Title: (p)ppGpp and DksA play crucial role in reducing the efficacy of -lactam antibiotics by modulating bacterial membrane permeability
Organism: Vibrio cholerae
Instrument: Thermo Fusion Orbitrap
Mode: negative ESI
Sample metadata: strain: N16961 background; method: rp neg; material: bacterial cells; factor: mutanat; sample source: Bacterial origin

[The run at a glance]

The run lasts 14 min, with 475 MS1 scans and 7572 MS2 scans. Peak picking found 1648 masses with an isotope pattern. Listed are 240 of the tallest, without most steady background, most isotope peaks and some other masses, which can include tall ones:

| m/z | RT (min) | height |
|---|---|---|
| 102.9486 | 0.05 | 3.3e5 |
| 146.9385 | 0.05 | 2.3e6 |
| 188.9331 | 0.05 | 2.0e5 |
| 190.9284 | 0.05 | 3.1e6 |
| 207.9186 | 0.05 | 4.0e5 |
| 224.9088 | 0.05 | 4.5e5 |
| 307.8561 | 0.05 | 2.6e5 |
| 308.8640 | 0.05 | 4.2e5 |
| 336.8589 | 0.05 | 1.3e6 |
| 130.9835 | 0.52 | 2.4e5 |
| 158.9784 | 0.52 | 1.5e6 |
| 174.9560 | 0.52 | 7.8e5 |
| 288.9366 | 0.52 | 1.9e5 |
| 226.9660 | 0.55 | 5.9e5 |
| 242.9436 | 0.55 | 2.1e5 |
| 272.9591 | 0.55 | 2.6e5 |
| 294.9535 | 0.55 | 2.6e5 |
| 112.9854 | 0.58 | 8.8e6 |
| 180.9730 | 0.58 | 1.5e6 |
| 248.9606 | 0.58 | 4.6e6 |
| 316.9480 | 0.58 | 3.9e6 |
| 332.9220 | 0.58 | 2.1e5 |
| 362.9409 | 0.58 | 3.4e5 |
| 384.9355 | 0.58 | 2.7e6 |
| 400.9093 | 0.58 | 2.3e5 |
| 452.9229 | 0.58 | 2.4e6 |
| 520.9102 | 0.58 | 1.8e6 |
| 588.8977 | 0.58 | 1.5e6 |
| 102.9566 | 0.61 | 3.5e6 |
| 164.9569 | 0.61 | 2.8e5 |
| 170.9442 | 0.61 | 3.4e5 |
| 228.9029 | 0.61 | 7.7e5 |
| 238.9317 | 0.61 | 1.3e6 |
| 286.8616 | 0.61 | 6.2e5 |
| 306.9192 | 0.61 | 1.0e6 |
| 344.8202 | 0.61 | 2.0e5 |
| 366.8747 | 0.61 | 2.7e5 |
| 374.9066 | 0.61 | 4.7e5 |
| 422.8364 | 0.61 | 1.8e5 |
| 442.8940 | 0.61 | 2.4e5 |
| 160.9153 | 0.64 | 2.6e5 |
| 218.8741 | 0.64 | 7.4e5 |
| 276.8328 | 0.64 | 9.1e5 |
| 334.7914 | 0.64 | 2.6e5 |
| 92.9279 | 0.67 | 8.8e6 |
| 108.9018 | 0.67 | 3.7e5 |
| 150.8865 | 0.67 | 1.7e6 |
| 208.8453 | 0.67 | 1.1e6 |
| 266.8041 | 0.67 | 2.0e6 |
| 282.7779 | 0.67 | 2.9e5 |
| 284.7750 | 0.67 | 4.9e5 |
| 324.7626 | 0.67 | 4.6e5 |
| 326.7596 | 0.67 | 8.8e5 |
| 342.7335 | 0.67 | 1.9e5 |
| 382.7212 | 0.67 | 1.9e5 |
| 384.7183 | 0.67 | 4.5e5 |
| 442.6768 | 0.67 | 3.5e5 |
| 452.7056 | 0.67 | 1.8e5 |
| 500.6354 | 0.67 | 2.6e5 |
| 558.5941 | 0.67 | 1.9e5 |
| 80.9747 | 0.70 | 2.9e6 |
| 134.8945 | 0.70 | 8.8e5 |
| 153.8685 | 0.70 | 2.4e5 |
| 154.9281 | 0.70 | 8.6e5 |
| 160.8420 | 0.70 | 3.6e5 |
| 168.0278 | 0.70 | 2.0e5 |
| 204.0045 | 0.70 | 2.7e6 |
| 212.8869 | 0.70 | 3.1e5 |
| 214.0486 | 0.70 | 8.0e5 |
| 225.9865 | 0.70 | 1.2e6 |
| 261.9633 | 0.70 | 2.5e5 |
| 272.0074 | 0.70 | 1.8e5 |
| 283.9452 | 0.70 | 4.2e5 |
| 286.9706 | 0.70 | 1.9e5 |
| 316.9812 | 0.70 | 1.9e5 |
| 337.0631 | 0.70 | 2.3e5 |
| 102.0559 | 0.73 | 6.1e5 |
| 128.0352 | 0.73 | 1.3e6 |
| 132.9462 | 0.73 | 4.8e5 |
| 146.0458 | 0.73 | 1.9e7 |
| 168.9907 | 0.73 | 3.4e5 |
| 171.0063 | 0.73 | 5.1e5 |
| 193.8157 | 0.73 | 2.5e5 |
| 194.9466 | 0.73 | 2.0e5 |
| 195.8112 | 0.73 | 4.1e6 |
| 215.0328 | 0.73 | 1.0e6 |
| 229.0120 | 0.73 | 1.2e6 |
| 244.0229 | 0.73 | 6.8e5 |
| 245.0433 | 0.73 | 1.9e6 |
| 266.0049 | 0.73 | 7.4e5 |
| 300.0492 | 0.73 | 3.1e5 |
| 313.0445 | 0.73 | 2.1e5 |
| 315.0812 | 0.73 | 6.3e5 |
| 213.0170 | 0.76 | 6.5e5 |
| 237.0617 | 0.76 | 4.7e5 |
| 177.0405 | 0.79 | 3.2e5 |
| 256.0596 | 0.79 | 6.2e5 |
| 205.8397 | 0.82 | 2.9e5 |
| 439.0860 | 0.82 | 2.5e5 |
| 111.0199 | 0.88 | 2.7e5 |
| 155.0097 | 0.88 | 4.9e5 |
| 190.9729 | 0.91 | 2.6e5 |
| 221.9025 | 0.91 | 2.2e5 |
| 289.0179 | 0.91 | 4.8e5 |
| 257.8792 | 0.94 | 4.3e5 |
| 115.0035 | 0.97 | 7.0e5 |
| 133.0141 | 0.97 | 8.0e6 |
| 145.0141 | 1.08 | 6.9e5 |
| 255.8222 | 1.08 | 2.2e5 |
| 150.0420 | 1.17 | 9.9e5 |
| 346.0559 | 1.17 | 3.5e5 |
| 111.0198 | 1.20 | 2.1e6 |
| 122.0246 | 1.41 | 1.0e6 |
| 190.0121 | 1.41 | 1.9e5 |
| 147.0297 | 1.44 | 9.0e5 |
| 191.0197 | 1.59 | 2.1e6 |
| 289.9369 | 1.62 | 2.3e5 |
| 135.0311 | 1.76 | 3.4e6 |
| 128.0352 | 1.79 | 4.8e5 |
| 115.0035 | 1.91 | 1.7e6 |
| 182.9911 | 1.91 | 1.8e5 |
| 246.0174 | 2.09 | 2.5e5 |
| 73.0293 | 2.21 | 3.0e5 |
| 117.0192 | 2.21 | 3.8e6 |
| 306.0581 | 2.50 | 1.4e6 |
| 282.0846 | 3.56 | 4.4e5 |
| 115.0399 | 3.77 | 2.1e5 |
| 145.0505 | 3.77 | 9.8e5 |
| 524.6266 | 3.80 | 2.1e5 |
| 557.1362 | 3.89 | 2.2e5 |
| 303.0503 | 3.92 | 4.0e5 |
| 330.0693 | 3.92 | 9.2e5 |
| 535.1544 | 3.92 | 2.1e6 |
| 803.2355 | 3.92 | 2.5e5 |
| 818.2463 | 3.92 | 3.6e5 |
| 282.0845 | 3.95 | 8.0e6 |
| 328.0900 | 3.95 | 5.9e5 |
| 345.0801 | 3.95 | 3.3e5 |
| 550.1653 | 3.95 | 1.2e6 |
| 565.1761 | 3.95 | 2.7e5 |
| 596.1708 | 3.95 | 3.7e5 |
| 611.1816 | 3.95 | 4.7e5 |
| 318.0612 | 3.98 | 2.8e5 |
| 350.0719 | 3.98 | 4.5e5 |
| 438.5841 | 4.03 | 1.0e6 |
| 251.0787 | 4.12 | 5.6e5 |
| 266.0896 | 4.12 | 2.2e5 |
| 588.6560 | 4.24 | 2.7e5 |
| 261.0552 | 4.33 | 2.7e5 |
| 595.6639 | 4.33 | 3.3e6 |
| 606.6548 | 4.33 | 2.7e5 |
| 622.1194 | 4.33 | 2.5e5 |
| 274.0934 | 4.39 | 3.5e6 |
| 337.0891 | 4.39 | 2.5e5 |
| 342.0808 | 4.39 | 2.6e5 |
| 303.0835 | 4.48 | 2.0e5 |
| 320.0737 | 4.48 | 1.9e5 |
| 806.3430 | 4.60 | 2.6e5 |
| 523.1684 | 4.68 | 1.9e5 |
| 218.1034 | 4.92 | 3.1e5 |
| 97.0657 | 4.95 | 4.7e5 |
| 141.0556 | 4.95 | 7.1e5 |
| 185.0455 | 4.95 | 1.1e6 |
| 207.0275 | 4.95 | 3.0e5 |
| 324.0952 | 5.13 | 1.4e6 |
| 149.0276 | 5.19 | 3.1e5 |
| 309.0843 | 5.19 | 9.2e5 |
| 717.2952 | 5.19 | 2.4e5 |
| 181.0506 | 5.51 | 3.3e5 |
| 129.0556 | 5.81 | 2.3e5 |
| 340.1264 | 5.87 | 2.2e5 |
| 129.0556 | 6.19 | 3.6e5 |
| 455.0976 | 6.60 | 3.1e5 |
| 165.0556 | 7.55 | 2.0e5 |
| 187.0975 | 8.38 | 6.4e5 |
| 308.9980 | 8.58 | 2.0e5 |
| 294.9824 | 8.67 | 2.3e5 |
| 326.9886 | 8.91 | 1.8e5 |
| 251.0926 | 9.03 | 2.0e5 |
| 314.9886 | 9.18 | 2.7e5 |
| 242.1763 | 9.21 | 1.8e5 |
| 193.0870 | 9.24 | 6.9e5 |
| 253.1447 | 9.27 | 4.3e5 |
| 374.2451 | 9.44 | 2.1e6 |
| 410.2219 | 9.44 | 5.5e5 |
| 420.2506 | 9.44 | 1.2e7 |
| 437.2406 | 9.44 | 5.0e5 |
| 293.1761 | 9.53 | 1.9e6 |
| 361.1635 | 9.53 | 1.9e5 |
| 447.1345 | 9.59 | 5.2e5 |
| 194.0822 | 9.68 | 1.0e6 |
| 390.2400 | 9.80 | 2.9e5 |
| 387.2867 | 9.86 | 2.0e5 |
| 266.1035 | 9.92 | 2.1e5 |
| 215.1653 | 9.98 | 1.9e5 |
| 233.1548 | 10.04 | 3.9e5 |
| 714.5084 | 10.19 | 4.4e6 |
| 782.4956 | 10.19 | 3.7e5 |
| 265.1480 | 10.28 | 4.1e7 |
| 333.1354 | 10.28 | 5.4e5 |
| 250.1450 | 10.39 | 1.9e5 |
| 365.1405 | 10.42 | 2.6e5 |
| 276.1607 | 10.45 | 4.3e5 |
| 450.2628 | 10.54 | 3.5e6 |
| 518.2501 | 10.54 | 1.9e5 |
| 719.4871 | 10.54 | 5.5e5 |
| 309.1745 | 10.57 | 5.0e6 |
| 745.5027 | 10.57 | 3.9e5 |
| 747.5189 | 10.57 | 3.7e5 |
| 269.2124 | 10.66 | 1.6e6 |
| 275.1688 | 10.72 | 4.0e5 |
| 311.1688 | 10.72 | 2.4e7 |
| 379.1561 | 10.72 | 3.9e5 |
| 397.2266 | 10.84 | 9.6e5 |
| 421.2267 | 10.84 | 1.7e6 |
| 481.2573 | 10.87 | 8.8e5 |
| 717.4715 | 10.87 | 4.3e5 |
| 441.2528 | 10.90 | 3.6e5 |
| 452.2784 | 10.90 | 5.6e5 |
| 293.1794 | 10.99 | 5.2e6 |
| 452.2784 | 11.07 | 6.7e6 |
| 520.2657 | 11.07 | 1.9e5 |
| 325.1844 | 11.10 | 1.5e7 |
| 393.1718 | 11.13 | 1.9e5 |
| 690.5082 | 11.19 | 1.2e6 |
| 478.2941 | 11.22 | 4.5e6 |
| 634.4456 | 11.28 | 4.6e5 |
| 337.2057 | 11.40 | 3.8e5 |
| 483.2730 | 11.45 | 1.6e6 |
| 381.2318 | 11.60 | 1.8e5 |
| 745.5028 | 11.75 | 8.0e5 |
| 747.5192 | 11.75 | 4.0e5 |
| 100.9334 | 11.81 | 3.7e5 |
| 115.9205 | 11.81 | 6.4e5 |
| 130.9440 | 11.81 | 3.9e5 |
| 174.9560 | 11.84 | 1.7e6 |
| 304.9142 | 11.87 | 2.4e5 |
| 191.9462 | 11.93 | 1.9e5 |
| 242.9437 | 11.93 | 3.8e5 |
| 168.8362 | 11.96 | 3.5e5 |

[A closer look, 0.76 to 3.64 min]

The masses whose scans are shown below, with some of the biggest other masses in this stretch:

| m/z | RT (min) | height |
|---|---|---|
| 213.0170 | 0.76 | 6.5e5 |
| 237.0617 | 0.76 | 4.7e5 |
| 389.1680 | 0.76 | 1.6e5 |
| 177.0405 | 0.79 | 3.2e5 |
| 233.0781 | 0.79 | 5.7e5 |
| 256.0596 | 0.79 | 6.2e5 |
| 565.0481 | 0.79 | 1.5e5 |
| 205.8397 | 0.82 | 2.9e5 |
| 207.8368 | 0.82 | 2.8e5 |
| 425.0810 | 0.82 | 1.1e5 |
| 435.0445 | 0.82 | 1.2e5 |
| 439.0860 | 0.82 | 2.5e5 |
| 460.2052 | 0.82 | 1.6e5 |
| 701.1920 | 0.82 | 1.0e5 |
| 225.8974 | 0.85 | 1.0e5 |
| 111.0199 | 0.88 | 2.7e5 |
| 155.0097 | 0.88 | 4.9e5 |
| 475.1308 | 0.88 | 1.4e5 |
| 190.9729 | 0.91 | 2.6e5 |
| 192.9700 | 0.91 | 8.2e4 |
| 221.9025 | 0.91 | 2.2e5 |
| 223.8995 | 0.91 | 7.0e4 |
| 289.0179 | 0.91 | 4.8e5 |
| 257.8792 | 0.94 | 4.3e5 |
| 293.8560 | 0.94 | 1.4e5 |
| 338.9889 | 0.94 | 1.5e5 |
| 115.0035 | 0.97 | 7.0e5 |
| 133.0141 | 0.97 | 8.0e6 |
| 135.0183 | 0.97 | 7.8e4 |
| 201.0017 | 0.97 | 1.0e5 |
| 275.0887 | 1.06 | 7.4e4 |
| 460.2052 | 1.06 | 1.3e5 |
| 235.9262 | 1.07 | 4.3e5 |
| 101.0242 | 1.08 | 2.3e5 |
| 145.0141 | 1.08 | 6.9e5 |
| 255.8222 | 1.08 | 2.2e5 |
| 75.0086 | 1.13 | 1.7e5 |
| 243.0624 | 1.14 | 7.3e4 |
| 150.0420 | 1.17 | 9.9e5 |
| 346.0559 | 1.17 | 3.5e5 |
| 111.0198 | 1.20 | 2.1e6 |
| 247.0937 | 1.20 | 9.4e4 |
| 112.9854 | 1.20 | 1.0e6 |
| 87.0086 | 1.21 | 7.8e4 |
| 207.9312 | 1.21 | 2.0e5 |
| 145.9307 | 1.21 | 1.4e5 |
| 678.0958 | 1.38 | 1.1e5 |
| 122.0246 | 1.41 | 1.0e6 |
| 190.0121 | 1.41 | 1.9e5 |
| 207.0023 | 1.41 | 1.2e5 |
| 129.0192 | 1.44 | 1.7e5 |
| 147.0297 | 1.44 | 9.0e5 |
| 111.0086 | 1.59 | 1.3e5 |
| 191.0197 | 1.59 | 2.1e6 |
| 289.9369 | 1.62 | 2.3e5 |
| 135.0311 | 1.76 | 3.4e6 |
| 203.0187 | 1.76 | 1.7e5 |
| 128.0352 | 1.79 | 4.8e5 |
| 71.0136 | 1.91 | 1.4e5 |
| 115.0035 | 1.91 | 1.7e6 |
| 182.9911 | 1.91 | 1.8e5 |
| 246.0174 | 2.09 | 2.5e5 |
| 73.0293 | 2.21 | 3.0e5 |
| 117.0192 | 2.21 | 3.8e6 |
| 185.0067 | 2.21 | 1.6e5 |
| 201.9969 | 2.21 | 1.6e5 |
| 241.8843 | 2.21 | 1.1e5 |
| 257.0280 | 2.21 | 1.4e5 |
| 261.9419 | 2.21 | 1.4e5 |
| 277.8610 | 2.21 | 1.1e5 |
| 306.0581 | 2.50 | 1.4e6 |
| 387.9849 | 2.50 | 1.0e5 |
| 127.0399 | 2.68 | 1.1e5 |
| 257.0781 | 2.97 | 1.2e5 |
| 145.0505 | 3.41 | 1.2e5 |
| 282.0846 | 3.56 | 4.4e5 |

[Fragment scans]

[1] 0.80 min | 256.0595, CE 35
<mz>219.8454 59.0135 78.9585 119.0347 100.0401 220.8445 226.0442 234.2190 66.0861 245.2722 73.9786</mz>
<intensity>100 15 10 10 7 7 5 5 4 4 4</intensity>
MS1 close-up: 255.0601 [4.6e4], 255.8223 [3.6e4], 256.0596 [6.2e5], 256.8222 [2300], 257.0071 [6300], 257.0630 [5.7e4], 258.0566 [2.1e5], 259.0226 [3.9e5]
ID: Best ion formula, uncertain: C8H15ClNO6-. This scan alone may not settle the call. Much of the strong signal is not assigned to this ion.

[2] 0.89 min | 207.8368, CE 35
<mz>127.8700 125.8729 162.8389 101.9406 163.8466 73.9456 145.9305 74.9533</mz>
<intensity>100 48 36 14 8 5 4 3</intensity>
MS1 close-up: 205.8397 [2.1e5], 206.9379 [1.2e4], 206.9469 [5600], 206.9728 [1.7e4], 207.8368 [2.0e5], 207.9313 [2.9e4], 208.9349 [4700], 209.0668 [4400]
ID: Likely inorganic or metal-containing ion.

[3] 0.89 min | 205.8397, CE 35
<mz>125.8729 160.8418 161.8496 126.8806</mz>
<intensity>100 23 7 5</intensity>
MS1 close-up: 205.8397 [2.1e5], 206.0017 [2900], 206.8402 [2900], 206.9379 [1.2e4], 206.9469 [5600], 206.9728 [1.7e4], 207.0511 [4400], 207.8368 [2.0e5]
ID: Likely inorganic or metal-containing ion.

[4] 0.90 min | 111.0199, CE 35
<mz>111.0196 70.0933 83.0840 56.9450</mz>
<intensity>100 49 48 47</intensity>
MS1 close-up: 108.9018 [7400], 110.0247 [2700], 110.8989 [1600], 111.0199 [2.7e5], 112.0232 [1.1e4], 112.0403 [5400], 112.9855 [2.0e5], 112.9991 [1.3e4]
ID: Ion formula C4H3N2O2-; adduct and structure open. May be an in-source fragment. Much of the strong signal is not assigned to this ion.

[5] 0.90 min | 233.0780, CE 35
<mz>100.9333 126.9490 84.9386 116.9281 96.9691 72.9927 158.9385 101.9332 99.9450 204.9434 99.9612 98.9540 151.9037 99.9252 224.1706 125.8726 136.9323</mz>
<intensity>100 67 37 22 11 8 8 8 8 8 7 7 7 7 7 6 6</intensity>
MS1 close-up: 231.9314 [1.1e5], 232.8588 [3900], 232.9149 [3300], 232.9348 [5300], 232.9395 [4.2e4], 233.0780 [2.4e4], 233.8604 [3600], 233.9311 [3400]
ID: Likely inorganic or metal-containing ion. The spectrum may be mixed.

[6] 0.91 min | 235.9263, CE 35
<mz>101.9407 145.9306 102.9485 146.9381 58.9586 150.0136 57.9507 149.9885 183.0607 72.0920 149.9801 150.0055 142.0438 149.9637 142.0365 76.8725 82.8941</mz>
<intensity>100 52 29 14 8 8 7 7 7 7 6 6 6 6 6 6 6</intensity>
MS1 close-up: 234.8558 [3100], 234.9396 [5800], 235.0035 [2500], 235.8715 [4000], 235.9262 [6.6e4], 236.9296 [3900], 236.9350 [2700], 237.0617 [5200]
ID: Likely inorganic or metal-containing ion.

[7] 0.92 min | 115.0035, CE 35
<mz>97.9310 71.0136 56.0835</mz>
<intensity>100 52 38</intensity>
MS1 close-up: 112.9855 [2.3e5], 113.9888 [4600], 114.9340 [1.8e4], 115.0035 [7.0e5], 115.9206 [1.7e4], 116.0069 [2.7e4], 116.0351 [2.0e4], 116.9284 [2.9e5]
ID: Best ion formula, uncertain: C4H3O4-. Much of the strong signal is not assigned to this ion.

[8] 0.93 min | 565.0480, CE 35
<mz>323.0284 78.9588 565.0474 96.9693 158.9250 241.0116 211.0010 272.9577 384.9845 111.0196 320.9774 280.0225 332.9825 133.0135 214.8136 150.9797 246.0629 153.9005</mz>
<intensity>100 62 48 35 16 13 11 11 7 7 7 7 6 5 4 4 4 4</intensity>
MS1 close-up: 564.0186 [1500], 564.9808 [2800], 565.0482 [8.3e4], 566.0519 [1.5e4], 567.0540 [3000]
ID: [M-H]-, C15H24N2O17P2, P(=O)(O)(OCC1OC(n2ccc(O)nc2=O)C(O)C1O)OP(=O)(O)OC1OC(CO)C(O)C(O)C1O, Uridine diphosphate glucose [level 2] Isomers are not excluded.
Annotated peaks: 565.0474 C15H23N2O17P2- (precursor) | 384.9845 C9H11N2O11P2- | 323.0284 C9H12N2O9P- | 320.9774 C6H11O11P2- | 280.0225 C8H11NO8P- | 241.0116 C6H10O8P- | 211.0010 C5H8O7P- | 150.9797 C3H4O5P- | 111.0196 C4H3N2O2- | 96.9693 H2O4P- | 78.9588 O3P-

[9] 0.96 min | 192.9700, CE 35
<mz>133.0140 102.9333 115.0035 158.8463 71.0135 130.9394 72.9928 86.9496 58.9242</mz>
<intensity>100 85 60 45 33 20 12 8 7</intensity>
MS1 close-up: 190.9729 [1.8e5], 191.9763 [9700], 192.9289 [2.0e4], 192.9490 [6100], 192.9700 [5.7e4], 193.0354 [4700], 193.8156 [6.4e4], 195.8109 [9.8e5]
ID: Unassigned.

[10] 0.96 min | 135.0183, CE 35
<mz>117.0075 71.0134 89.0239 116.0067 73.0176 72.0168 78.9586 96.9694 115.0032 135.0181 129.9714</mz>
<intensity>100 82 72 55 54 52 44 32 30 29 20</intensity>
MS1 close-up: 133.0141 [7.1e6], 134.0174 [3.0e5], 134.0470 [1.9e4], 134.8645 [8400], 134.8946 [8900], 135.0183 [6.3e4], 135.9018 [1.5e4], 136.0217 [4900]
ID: Mass differences fit H2O to 117.0075.

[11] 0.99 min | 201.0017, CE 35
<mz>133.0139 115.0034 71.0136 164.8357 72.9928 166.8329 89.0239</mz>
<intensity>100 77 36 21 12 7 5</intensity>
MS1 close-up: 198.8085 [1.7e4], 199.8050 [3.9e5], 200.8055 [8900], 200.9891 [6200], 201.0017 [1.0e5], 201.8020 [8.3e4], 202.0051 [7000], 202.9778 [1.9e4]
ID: Ion formula C5H6NaO7-; adduct and structure open. This ion alone may not settle the call.
Annotated peaks: 133.0139 C4H5O5- | 115.0034 C4H3O4- | 89.0239 C3H5O3- | 72.9928 C2HO3- | 71.0136 C3H3O2-

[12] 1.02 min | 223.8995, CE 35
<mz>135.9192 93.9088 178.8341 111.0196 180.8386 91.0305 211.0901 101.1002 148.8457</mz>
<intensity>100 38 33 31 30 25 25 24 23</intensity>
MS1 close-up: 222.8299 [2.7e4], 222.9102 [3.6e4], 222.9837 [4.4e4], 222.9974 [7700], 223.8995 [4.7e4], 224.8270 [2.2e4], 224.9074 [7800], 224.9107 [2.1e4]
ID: Likely inorganic or metal-containing ion.

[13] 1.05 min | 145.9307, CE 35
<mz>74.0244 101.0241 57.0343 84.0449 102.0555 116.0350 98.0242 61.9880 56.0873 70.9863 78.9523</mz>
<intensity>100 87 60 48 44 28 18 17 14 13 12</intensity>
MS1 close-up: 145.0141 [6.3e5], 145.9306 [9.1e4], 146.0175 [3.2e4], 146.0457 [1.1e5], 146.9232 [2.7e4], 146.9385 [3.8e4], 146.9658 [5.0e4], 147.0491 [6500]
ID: Likely inorganic or metal-containing ion. This scan alone may not settle the call. The spectrum may be mixed.

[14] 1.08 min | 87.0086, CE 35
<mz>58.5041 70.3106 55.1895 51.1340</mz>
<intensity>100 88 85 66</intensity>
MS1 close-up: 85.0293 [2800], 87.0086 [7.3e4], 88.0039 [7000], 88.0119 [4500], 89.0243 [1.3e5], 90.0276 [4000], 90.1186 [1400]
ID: Best ion formula, uncertain: C3H3O3-. This ion alone may not settle the call. Much of the strong signal is not assigned to this ion.

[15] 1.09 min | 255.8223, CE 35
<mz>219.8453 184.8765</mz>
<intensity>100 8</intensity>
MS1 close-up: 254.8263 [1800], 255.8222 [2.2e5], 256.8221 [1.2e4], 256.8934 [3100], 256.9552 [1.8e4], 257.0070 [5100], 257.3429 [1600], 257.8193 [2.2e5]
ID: Likely inorganic or metal-containing ion.

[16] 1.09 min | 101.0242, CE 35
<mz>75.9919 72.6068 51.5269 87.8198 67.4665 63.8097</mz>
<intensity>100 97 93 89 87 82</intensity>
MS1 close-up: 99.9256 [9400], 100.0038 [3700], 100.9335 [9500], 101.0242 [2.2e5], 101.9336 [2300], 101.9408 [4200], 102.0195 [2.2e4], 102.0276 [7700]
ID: Best ion formula, uncertain: C4H5O3-. May be an in-source fragment. Much of the strong signal is not assigned to this ion.

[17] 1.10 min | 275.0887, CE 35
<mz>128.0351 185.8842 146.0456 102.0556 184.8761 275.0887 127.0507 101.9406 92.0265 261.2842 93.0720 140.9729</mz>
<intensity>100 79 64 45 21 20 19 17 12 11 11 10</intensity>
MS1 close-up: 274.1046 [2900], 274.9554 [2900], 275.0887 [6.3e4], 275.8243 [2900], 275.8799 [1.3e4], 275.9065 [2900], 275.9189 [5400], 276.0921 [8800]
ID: Ion formula C10H15N2O7-; adduct and structure open.
Annotated peaks: 275.0887 C10H15N2O7- (precursor) | 146.0456 C5H8NO4- | 128.0351 C5H6NO3- | 127.0507 C5H7N2O2- | 102.0556 C4H8NO2- | 92.0265 C6H4O-•

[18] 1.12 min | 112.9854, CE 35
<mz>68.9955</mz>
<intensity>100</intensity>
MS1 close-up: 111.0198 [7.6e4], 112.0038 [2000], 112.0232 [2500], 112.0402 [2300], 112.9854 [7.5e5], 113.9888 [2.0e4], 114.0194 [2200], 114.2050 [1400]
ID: Likely Trifluoroacetic acid, O=C(O)C(F)(F)F (C2HF3O2, [M-H]-). This scan alone may not settle the call.
Possible structures for C2HF3O2 [M-H]- (probability): Trifluoroacetic acid, O=C(O)C(F)(F)F (0.77) | not listed (0.23)
Annotated peaks: 68.9955 CF3-

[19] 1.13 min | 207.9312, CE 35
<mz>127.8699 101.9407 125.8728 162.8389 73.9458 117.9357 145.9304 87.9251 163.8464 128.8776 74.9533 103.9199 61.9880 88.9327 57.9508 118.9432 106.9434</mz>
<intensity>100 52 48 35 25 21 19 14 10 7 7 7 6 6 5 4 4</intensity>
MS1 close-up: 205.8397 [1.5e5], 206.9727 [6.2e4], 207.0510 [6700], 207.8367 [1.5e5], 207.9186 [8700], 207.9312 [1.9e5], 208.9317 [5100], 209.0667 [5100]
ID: Likely inorganic or metal-containing ion.

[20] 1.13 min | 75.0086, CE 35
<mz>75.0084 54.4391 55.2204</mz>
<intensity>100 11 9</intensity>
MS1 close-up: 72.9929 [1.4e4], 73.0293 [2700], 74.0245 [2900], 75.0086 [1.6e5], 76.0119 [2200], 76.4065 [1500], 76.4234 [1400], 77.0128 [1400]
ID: Ion formula C2H3O3-; adduct and structure open. This scan alone may not settle the call.

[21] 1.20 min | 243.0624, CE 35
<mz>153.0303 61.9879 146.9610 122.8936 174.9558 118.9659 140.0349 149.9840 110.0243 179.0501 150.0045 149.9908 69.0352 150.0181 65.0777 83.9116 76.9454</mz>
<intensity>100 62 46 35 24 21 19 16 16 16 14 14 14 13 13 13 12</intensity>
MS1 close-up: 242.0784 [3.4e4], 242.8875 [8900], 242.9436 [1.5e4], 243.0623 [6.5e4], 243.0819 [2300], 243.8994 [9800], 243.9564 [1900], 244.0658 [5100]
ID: Ion formula C9H11N2O6-; adduct and structure open.
Annotated peaks: 153.0303 C6H5N2O3- | 150.0045 C3H4NO6- | 140.0349 C6H6NO3- | 110.0243 C5H4NO2- | 69.0352 C4H5O-

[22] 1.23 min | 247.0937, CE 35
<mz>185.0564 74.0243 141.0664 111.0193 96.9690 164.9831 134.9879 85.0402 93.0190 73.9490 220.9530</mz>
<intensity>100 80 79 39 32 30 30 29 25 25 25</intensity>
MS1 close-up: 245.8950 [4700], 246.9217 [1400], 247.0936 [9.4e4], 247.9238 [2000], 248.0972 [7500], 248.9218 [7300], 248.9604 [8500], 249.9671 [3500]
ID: Ion C9H15N2O6-, likely [M-H]- of C9H16N2O6; structure open. Class: Carboxylic acids and derivatives.
Possible structures for C9H16N2O6 [M-H]- (probability): gamma-glutamylthreonine, CC(O)C(NC(=O)CCC(N)C(=O)O)C(=O)O (0.17) | Glu-Thr, CC(O)C(NC(=O)C(N)CCC(=O)O)C(=O)O (0.16) | not listed (0.67)
Annotated peaks: 185.0564 C7H9N2O4- | 141.0664 C6H9N2O2- | 111.0193 C4H3N2O2- | 93.0190 C2H5O4- | 85.0402 C3H5N2O- | 74.0243 C2H4NO2-

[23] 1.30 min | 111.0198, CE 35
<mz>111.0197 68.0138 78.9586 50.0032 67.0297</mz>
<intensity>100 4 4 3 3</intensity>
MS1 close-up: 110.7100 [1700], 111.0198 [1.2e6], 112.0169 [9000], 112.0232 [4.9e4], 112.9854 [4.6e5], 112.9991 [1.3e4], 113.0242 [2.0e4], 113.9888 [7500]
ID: Ion C4H3N2O2-, likely [M-H]- of C4H4N2O2; structure open.
Possible structures for C4H4N2O2 [M-H]- (probability): Uracil, O=c1cc[nH]c(=O)[nH]1 (0.22) | not listed (0.78)
Annotated peaks: 111.0197 C4H3N2O2- (precursor) | 68.0138 C3H2NO- | 67.0297 C3H3N2- | 50.0032 C3N-

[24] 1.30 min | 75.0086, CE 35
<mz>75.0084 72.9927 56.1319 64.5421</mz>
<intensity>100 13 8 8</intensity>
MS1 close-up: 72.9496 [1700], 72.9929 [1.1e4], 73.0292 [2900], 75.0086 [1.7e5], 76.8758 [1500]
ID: Ion formula C2H3O3-; adduct and structure open. This scan alone may not settle the call.

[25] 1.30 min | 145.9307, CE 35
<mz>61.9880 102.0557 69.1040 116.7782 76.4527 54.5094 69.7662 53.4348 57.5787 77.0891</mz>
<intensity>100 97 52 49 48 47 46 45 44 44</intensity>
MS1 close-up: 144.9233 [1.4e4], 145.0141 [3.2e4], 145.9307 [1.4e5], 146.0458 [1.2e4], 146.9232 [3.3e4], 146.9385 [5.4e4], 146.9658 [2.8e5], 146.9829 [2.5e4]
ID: Likely inorganic or metal-containing ion. This scan alone may not settle the call.

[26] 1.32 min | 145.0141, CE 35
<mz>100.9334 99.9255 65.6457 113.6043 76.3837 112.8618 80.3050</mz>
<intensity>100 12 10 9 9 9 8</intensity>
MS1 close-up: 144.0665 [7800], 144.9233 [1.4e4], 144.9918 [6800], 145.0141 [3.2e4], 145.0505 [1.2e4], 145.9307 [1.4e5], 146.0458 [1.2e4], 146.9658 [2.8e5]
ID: Ion formula C5H5O5-; adduct and structure open. This scan alone may not settle the call. Much of the strong signal is not assigned to this ion. The spectrum may be mixed.

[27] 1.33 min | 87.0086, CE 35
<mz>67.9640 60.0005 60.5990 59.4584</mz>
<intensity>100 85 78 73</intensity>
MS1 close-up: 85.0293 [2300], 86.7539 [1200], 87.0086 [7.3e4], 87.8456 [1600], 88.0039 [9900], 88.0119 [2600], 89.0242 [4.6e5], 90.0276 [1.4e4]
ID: Best ion formula, uncertain: C3H3O3-. This ion alone may not settle the call. Much of the strong signal is not assigned to this ion.

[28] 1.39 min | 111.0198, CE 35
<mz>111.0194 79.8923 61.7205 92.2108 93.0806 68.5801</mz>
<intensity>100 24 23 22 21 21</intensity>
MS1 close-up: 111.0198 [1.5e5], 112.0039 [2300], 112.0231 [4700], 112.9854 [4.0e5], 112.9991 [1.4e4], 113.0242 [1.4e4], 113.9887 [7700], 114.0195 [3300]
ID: Ion formula C4H3N2O2-; adduct and structure open. This scan alone may not settle the call. Much of the strong signal is not assigned to this ion.

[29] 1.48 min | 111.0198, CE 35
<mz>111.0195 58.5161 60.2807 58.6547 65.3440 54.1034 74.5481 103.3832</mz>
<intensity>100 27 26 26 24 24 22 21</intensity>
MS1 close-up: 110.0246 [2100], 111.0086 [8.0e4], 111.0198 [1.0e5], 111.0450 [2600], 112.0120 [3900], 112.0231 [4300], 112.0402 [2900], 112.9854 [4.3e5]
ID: Best ion formula, uncertain: C4H3N2O2-. This scan alone may not settle the call. Much of the strong signal is not assigned to this ion.

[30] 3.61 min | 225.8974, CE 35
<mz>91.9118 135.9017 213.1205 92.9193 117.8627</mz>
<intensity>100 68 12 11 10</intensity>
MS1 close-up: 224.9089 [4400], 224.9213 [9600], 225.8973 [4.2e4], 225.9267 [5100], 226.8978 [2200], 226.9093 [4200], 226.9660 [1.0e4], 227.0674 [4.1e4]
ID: Likely inorganic or metal-containing ion.

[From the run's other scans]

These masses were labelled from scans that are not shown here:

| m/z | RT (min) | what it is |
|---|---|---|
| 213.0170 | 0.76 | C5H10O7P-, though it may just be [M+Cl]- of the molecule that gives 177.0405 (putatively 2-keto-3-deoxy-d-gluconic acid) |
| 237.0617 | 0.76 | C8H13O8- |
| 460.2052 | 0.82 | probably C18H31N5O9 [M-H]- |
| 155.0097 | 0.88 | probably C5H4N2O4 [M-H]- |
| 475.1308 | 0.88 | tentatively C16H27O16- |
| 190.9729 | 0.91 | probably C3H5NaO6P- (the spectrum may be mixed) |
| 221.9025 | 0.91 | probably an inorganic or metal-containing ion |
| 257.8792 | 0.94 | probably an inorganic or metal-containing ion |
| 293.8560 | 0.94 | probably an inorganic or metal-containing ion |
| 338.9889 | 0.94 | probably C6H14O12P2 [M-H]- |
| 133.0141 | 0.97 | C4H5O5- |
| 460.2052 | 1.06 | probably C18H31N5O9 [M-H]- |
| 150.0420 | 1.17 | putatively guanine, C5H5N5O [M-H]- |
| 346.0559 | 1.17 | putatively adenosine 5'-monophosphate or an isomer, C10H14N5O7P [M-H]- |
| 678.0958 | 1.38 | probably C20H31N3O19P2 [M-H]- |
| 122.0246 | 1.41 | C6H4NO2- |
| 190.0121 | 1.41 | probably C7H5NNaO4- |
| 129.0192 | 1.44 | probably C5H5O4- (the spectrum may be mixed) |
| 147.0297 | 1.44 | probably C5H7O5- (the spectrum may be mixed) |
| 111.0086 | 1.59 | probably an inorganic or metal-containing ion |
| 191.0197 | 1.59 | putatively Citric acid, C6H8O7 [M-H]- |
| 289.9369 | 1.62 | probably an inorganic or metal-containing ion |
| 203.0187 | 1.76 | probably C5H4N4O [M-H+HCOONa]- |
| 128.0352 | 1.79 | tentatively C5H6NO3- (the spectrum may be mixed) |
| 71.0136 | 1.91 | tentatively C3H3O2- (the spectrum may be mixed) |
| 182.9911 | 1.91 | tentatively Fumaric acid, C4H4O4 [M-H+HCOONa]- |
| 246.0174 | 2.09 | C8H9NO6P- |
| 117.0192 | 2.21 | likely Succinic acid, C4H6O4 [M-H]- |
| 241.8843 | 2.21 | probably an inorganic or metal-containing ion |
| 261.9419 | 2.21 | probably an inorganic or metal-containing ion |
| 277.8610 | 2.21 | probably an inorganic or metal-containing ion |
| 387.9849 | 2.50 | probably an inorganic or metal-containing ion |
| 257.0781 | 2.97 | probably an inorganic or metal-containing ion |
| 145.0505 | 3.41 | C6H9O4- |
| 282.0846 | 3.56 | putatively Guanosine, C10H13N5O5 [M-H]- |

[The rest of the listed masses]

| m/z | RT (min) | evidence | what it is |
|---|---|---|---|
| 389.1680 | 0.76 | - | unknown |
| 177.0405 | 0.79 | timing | probably [M-H]- of the molecule that gives 237.0617 (C6H10O6) |
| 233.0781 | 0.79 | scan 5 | probably an inorganic or metal-containing ion |
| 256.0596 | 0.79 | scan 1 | tentatively C8H15ClNO6- (the spectrum may be mixed) |
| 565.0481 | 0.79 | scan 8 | putatively Uridine diphosphate glucose or an isomer, C15H24N2O17P2 [M-H]- |
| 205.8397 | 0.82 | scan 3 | probably an inorganic or metal-containing ion |
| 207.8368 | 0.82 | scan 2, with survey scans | probably an isotope peak of 205.8397 |
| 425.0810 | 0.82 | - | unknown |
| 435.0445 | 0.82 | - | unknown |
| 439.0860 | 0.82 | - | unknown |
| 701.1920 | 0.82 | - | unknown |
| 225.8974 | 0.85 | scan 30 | probably an inorganic or metal-containing ion |
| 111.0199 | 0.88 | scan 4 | probably C4H3N2O2- (the spectrum may be mixed) |
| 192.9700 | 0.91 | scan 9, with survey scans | probably an isotope peak of 190.9729 |
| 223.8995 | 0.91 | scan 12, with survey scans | probably an isotope peak of 221.9025 |
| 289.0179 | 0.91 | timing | probably [2M+Na-2H]- of the molecule that gives 133.0141 (C4H6O5) |
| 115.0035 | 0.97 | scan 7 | tentatively C4H3O4- (the spectrum may be mixed) |
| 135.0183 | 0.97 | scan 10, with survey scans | probably an isotope peak of 133.0141 |
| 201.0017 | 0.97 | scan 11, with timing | probably [M-H+HCOONa]- of the molecule that gives 133.0141 (C4H6O5) |
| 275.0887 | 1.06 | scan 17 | C10H15N2O7- |
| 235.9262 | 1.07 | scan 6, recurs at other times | probably an inorganic or metal-containing ion (perhaps background, or a peak's tail) |
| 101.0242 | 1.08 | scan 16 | tentatively C4H5O3- (the spectrum may be mixed) |
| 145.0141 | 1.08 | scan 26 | probably C5H5O5- (the spectrum may be mixed) |
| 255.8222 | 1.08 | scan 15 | probably an inorganic or metal-containing ion |
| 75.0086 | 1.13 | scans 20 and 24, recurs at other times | probably C2H3O3- (perhaps background, or a peak's tail) |
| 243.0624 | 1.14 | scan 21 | C9H11N2O6- |
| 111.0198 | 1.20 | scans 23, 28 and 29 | probably C4H4N2O2 [M-H]- |
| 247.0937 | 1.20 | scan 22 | probably C9H16N2O6 [M-H]- |
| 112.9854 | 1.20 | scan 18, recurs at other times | likely Trifluoroacetic acid, C2HF3O2 [M-H]-, usually a lab contaminant (perhaps background, or a peak's tail) |
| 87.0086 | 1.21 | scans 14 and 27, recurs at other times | tentatively C3H3O3- (the spectrum may be mixed) (perhaps background, or a peak's tail) |
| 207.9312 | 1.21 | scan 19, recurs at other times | probably an inorganic or metal-containing ion (perhaps background, or a peak's tail) |
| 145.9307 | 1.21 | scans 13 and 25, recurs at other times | probably an inorganic or metal-containing ion (perhaps background, or a peak's tail) |
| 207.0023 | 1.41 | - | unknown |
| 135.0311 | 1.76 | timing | probably [M-H]- of the molecule that gives 203.0187 (C5H4N4O) |
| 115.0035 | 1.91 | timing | probably [M-H]- of the molecule that gives 182.9911 (tentatively Fumaric acid) |
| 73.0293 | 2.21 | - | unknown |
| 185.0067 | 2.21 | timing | probably [M-H+HCOONa]- of the molecule that gives 117.0192 (likely Succinic acid) |
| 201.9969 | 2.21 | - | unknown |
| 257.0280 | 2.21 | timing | probably [2M+Na-2H]- of the molecule that gives 117.0192 (likely Succinic acid) |
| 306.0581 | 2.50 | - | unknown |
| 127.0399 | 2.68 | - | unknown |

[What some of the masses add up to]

- At 0.76 min, 2 masses probably come from one molecule, C6H10O6: 237.0617 [M+CH3COO]- and 177.0405 [M-H]-.
- At 0.97 min, 3 masses probably come from one molecule, C4H6O5: 133.0141 [M-H]-, 201.0017 [M-H+HCOONa]- and 289.0179 [2M+Na-2H]-.
- At 1.76 min, 2 masses probably come from one molecule, C5H4N4O: 203.0187 [M-H+HCOONa]- and 135.0311 [M-H]-.
- At 1.91 min, 2 masses probably come from one molecule, tentatively Fumaric acid (C4H4O4): 182.9911 [M-H+HCOONa]- and 115.0035 [M-H]-.
- At 2.21 min, 3 masses probably come from one molecule, likely Succinic acid (C4H6O4): 117.0192 [M-H]-, 185.0067 [M-H+HCOONa]- and 257.0280 [2M+Na-2H]-.